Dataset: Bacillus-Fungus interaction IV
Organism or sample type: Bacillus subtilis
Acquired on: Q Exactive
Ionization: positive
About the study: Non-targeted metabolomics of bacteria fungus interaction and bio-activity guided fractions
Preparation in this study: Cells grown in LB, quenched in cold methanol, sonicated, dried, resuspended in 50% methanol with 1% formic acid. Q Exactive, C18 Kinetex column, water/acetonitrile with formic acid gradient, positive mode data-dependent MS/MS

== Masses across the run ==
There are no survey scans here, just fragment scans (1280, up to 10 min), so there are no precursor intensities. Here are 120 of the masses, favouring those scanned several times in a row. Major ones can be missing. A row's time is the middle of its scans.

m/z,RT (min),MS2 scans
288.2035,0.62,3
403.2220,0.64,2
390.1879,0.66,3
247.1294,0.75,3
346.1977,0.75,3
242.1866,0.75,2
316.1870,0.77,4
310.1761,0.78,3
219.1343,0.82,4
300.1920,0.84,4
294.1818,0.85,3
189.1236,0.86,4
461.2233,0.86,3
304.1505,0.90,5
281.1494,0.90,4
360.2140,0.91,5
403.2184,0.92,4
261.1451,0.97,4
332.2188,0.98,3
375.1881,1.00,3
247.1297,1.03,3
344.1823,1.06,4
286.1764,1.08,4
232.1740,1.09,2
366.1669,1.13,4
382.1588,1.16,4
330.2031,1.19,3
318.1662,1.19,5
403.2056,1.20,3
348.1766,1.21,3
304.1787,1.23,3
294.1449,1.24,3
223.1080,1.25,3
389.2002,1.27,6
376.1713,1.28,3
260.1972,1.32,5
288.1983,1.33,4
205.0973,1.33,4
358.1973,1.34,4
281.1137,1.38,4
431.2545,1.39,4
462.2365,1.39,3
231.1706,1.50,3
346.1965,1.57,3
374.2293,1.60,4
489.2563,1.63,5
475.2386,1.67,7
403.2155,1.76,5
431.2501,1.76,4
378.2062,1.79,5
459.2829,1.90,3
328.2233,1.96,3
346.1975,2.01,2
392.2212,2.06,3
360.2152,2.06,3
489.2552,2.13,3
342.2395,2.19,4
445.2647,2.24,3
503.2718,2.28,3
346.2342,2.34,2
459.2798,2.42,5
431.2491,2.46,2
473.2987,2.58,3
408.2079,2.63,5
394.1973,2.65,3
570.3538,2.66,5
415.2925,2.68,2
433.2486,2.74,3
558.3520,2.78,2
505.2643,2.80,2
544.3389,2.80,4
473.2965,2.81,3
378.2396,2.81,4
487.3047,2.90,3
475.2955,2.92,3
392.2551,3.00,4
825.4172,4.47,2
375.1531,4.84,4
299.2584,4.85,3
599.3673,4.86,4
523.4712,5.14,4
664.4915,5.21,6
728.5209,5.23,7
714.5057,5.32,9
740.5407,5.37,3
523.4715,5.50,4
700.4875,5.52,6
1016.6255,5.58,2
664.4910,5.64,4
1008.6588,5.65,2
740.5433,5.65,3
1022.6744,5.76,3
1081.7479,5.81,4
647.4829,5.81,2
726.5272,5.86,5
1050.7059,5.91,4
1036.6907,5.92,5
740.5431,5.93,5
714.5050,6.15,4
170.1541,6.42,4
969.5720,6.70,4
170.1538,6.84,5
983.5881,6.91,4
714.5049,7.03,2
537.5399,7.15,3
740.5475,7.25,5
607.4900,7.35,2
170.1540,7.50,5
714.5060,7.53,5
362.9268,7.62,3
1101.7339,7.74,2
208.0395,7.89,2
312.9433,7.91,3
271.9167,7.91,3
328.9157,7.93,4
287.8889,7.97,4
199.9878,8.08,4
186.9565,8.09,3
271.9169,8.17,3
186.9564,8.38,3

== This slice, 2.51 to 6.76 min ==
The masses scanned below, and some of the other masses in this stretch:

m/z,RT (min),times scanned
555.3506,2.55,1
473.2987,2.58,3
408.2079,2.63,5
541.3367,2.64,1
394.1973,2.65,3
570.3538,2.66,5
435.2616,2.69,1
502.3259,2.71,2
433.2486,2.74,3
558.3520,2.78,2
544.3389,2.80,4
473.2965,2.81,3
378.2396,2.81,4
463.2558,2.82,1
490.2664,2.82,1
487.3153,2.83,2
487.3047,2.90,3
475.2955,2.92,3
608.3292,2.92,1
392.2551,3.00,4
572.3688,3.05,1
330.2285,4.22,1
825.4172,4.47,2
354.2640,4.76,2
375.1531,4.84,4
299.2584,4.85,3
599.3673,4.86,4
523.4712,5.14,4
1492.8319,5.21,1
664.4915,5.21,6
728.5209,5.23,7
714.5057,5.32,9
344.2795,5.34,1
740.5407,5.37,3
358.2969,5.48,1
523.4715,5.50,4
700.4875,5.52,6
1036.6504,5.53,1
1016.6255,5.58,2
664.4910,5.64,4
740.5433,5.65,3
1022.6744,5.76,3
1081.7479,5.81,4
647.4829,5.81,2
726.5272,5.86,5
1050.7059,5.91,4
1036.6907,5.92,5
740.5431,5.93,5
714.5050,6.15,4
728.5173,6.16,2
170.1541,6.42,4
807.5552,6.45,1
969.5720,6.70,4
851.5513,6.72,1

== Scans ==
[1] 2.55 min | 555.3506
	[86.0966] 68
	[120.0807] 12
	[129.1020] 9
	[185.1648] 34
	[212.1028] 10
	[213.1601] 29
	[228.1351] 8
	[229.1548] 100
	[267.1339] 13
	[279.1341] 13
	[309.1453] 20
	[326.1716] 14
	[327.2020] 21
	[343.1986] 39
Ion C26H47N6O7+, likely [M+H]+ of C26H46N6O7; structure open.
Peak formulas, by exact mass:
m/z 343.1986 C15H27N4O5+
m/z 327.2020 C15H27N4O4+
m/z 326.1716 C15H24N3O5+
m/z 309.1453 C15H21N2O5+
m/z 279.1341 C14H19N2O4+
m/z 267.1339 C13H19N2O4+
m/z 229.1548 C11H21N2O3+
m/z 228.1351 C10H18N3O3+
m/z 213.1601 C11H21N2O2+
m/z 212.1028 C9H14N3O3+
m/z 185.1648 C10H21N2O+
m/z 129.1020 C6H13N2O+
m/z 120.0807 C8H10N+
m/z 86.0966 C5H12N+

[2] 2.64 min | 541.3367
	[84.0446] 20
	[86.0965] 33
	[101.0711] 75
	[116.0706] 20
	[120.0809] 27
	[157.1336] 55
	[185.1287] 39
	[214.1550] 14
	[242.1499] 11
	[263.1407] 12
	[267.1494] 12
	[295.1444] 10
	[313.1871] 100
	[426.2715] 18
Tentative composition C25H45N6O7+. A better scan would help confirm this.
Peak formulas, by exact mass:
m/z 426.2715 C20H36N5O5+
m/z 313.1871 C14H25N4O4+
m/z 295.1444 C18H19N2O2+
m/z 267.1494 C17H19N2O+
m/z 242.1499 C11H20N3O3+
m/z 214.1550 C10H20N3O2+
m/z 185.1287 C9H17N2O2+
m/z 157.1336 C8H17N2O+
m/z 120.0809 C8H10N+
m/z 116.0706 C5H10NO2+
m/z 101.0711 C4H9N2O+
m/z 86.0965 C5H12N+
m/z 84.0446 C4H6NO+

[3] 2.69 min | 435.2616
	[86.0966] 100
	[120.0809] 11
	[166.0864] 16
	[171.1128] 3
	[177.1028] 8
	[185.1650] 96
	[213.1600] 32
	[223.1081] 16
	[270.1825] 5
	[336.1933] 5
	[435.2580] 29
Ion C22H35N4O5+, likely [M+H]+ of C22H34N4O5; structure open.
Peak formulas, by exact mass:
m/z 435.2580 precursor
m/z 223.1081 C11H15N2O3+
m/z 213.1600 C11H21N2O2+
m/z 185.1650 C10H21N2O+
m/z 177.1028 C10H13N2O+
m/z 166.0864 C9H12NO2+
m/z 120.0809 C8H10N+
m/z 86.0966 C5H12N+

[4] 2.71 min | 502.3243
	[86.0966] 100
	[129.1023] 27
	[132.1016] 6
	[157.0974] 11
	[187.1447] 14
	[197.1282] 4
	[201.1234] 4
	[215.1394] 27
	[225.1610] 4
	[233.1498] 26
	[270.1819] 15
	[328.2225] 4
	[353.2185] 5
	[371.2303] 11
Ion C23H44N5O7+, likely [M+H]+ of C23H43N5O7; structure open.
Peak formulas, by exact mass:
m/z 353.2185 C17H29N4O4+
m/z 270.1819 C13H24N3O3+
m/z 233.1498 C10H21N2O4+
m/z 215.1394 C10H19N2O3+
m/z 187.1447 C9H19N2O2+
m/z 157.0974 C7H13N2O2+
m/z 132.1016 C6H14NO2+
m/z 129.1023 C6H13N2O+
m/z 86.0966 C5H12N+

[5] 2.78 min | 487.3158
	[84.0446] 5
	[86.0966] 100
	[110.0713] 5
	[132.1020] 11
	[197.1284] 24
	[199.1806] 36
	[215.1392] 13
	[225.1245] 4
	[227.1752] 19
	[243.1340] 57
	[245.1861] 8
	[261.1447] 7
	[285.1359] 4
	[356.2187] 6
Ion C23H43N4O7+, likely [M+H]+ of C23H42N4O7; structure open.
Peak formulas, by exact mass:
m/z 356.2187 C17H30N3O5+
m/z 261.1447 C11H21N2O5+
m/z 245.1861 C12H25N2O3+
m/z 243.1340 C11H19N2O4+
m/z 227.1752 C12H23N2O2+
m/z 225.1245 C11H17N2O3+
m/z 215.1392 C10H19N2O3+
m/z 199.1806 C11H23N2O+
m/z 197.1284 C10H17N2O2+
m/z 132.1020 C6H14NO2+
m/z 110.0713 C5H8N3+
m/z 86.0966 C5H12N+
m/z 84.0446 C4H6NO+

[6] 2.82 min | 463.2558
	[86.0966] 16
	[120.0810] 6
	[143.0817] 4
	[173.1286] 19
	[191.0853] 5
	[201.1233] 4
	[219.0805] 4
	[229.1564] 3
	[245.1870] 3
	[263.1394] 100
Ion C23H35N4O6+, likely [M+H]+ of C23H34N4O6; structure open. Class: Polypeptides.
Peak formulas, by exact mass:
m/z 263.1394 C14H19N2O3+
m/z 191.0853 C15H11+
m/z 173.1286 C8H17N2O2+
m/z 120.0810 C8H10N+
m/z 86.0966 C5H12N+

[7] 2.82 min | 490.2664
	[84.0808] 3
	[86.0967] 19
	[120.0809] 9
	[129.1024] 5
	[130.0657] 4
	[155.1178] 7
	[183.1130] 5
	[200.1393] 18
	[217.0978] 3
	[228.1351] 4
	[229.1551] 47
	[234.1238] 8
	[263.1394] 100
Composition C24H36N5O6+; not identified further.
Peak formulas, by exact mass:
m/z 263.1394 C14H19N2O3+
m/z 234.1238 C12H16N3O2+
m/z 229.1551 C11H21N2O3+
m/z 200.1393 C9H18N3O2+
m/z 183.1130 C9H15N2O2+
m/z 155.1178 C8H15N2O+
m/z 129.1024 C6H13N2O+
m/z 120.0809 C8H10N+
m/z 86.0967 C5H12N+

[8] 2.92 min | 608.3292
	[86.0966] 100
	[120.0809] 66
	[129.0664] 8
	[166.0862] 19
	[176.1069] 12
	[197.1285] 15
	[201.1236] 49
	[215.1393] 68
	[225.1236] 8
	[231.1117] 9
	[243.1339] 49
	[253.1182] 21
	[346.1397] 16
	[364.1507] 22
Ion C29H46N5O9+, likely [M+H]+ of C29H45N5O9; structure open.
Peak formulas, by exact mass:
m/z 364.1507 C17H22N3O6+
m/z 346.1397 C17H20N3O5+
m/z 253.1182 C12H17N2O4+
m/z 243.1339 C11H19N2O4+
m/z 225.1236 C11H17N2O3+
m/z 215.1393 C10H19N2O3+
m/z 201.1236 C9H17N2O3+
m/z 197.1285 C10H17N2O2+
m/z 176.1069 C11H14NO+
m/z 166.0862 C9H12NO2+
m/z 129.0664 C5H9N2O2+
m/z 120.0809 C8H10N+
m/z 86.0966 C5H12N+

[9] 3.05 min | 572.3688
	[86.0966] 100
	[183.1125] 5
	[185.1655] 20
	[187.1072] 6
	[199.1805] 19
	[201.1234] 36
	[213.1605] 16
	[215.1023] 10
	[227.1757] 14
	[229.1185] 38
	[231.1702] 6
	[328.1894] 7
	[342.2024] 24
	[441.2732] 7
Ion C27H50N5O8+, likely [M+H]+ of C27H49N5O8; structure open.
Peak formulas, by exact mass:
m/z 342.2024 C16H28N3O5+
m/z 231.1702 C11H23N2O3+
m/z 229.1185 C10H17N2O4+
m/z 227.1757 C12H23N2O2+
m/z 215.1023 C9H15N2O4+
m/z 213.1605 C11H21N2O2+
m/z 201.1234 C9H17N2O3+
m/z 199.1805 C11H23N2O+
m/z 187.1072 C8H15N2O3+
m/z 185.1655 C10H21N2O+
m/z 183.1125 C9H15N2O2+
m/z 86.0966 C5H12N+

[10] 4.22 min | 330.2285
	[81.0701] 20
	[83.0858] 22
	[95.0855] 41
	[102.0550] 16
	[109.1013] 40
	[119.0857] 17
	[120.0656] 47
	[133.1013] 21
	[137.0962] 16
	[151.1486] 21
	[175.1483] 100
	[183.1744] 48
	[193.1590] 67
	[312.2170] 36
Ion C17H32NO5+, likely [M+H]+ of C17H31NO5; structure open.
Peak formulas, by exact mass:
m/z 312.2170 C17H30NO4+ (H2O lost)
m/z 193.1590 C13H21O+
m/z 183.1744 C12H23O+
m/z 175.1483 C13H19+
m/z 151.1486 C11H19+
m/z 137.0962 C9H13O+
m/z 133.1013 C10H13+
m/z 120.0656 C4H10NO3+
m/z 119.0857 C9H11+
m/z 109.1013 C8H13+
m/z 102.0550 C4H8NO2+
m/z 95.0855 C7H11+
m/z 83.0858 C6H11+
m/z 81.0701 C6H9+

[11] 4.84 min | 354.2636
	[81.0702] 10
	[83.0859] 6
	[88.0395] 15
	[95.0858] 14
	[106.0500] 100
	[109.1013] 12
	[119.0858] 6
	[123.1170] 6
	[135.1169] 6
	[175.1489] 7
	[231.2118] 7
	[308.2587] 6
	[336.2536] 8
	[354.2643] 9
Level 3: related to FA 18:2 amide of serine, with -CH2 (-14.0157 Da). So [M+H]+ of C20H35NO4. Probably one CH2 fewer (demethylated form or lower homolog); the site is not known. The link is tentative.
Peak formulas, by exact mass:
m/z 354.2643 precursor
m/z 336.2536 C20H34NO3+ (H2O lost)
m/z 231.2118 C17H27+
m/z 175.1489 C13H19+
m/z 135.1169 C10H15+
m/z 123.1170 C9H15+
m/z 119.0858 C9H11+
m/z 109.1013 C8H13+
m/z 106.0500 C3H8NO3+
m/z 95.0858 C7H11+
m/z 88.0395 C3H6NO2+
m/z 83.0859 C6H11+
m/z 81.0702 C6H9+

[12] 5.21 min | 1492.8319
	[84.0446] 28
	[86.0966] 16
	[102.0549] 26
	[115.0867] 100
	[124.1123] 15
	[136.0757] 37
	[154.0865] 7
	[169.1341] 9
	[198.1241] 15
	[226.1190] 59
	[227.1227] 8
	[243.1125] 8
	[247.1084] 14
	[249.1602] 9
Tentatively CCCCCCCCCCCCCCCC(O)CC(=O)NC(CCC(=O)O)C(=O)NC(CCCN)C(=O)NC1Cc2ccc(cc2)OC(=O)C(C(C)CC)NC(=O)C(Cc2ccc(O)cc2)NC(=O)C(CCC(N)=O)NC(=O)C2CCCN2C(=O)C(C)NC(=O)C(CCC(=O)O)NC(=O)C(C(C)O)NC1=O or a related isomer (C74H114N12O20, [M+H]+). Class: Peptidomimetics. The selected precursor is its M+1 isotope peak.

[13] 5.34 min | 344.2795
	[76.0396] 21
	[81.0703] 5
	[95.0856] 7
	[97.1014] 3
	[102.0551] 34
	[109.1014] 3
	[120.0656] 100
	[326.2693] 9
Composition C19H38NO4+; not identified further.
Peak formulas, by exact mass:
m/z 326.2693 C19H36NO3+ (H2O lost)
m/z 120.0656 C4H10NO3+
m/z 102.0551 C4H8NO2+
m/z 95.0856 C7H11+
m/z 81.0703 C6H9+
m/z 76.0396 C2H6NO2+

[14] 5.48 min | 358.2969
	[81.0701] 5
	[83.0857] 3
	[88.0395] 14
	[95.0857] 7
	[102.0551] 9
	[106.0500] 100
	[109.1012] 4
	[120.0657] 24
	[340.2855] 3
Composition C20H40NO4+; not identified further.
Peak formulas, by exact mass:
m/z 120.0657 C4H10NO3+
m/z 109.1012 C8H13+
m/z 106.0500 C3H8NO3+
m/z 102.0551 C4H8NO2+
m/z 95.0857 C7H11+
m/z 88.0395 C3H6NO2+
m/z 81.0701 C6H9+

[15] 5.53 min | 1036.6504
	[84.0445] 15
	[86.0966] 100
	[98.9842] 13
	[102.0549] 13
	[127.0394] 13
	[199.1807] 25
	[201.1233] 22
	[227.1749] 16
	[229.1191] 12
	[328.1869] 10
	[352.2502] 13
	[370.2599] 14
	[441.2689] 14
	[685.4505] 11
Ion C52H90N7O14+, likely [M+H]+ of C52H89N7O14; structure open.
Peak formulas, by exact mass:
m/z 352.2502 C21H30N5+
m/z 227.1749 C12H23N2O2+
m/z 201.1233 C9H17N2O3+
m/z 199.1807 C11H23N2O+
m/z 127.0394 C6H7O3+
m/z 102.0549 C4H8NO2+
m/z 86.0966 C5H12N+
m/z 84.0445 C4H6NO+

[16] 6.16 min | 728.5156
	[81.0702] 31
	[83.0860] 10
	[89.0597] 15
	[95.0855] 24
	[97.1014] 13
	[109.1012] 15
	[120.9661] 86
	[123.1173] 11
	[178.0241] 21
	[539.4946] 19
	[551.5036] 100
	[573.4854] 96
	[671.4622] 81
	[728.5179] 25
Small ions: 123.1173 C9H15+, 109.1012 C8H13+, 97.1014 C7H13+, 95.0855 C7H11+, 89.0597 C4H9O2+, 83.0860 C6H11+, 81.0702 C6H9+.

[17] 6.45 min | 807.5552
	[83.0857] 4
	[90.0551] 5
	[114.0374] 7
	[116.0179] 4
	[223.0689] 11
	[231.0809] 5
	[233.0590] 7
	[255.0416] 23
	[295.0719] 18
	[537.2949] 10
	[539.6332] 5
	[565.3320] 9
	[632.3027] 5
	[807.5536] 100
Small ions: 90.0551 C3H8NO2+, 83.0857 C6H11+.

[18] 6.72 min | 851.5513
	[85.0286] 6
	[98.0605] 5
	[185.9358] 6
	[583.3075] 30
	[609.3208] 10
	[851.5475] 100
Small ions: 98.0605 C5H8NO+, 85.0286 C4H5O2+.

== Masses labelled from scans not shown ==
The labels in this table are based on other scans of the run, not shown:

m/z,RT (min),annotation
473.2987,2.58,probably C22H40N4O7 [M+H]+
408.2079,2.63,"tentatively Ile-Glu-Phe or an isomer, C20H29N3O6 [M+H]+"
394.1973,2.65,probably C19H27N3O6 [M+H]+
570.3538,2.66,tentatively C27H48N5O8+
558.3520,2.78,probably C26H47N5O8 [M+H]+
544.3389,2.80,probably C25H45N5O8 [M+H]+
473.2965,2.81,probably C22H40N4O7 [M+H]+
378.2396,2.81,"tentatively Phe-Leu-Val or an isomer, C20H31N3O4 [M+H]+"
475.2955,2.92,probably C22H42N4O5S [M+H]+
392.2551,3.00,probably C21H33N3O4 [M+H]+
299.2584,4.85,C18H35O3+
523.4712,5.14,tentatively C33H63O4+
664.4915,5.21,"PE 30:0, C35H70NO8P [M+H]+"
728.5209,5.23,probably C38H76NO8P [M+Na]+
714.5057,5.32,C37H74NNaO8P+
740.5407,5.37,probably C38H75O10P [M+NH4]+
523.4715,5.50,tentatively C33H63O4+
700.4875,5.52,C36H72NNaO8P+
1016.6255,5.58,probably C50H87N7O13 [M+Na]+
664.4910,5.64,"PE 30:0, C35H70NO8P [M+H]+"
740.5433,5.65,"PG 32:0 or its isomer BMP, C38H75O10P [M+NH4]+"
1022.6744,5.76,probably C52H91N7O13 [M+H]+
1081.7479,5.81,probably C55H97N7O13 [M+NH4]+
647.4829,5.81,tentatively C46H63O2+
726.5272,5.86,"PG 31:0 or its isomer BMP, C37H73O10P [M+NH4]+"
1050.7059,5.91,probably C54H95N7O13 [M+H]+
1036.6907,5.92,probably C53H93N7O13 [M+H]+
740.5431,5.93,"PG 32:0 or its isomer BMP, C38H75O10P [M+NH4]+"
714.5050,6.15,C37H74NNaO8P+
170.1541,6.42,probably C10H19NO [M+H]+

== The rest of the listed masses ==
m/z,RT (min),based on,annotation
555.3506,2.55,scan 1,probably C26H46N6O7 [M+H]+
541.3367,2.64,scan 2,tentatively C25H45N6O7+
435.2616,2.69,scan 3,probably C22H34N4O5 [M+H]+
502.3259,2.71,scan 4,probably C23H43N5O7 [M+H]+
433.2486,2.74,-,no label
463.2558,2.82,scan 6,probably C23H34N4O6 [M+H]+
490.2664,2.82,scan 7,C24H36N5O6+
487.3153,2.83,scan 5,probably C23H42N4O7 [M+H]+
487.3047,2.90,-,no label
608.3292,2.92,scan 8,probably C29H45N5O9 [M+H]+
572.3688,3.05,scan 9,probably C27H49N5O8 [M+H]+
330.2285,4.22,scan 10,probably C17H31NO5 [M+H]+
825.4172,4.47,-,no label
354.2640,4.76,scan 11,probably C20H35NO4 [M+H]+
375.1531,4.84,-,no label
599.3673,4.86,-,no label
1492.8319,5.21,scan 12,perhaps an isotope peak of C74H115N12O20+
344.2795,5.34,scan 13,C19H38NO4+
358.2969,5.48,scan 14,C20H40NO4+
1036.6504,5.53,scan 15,probably C52H89N7O14 [M+H]+
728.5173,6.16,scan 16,no label
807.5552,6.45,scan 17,no label
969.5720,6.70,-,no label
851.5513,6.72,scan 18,no label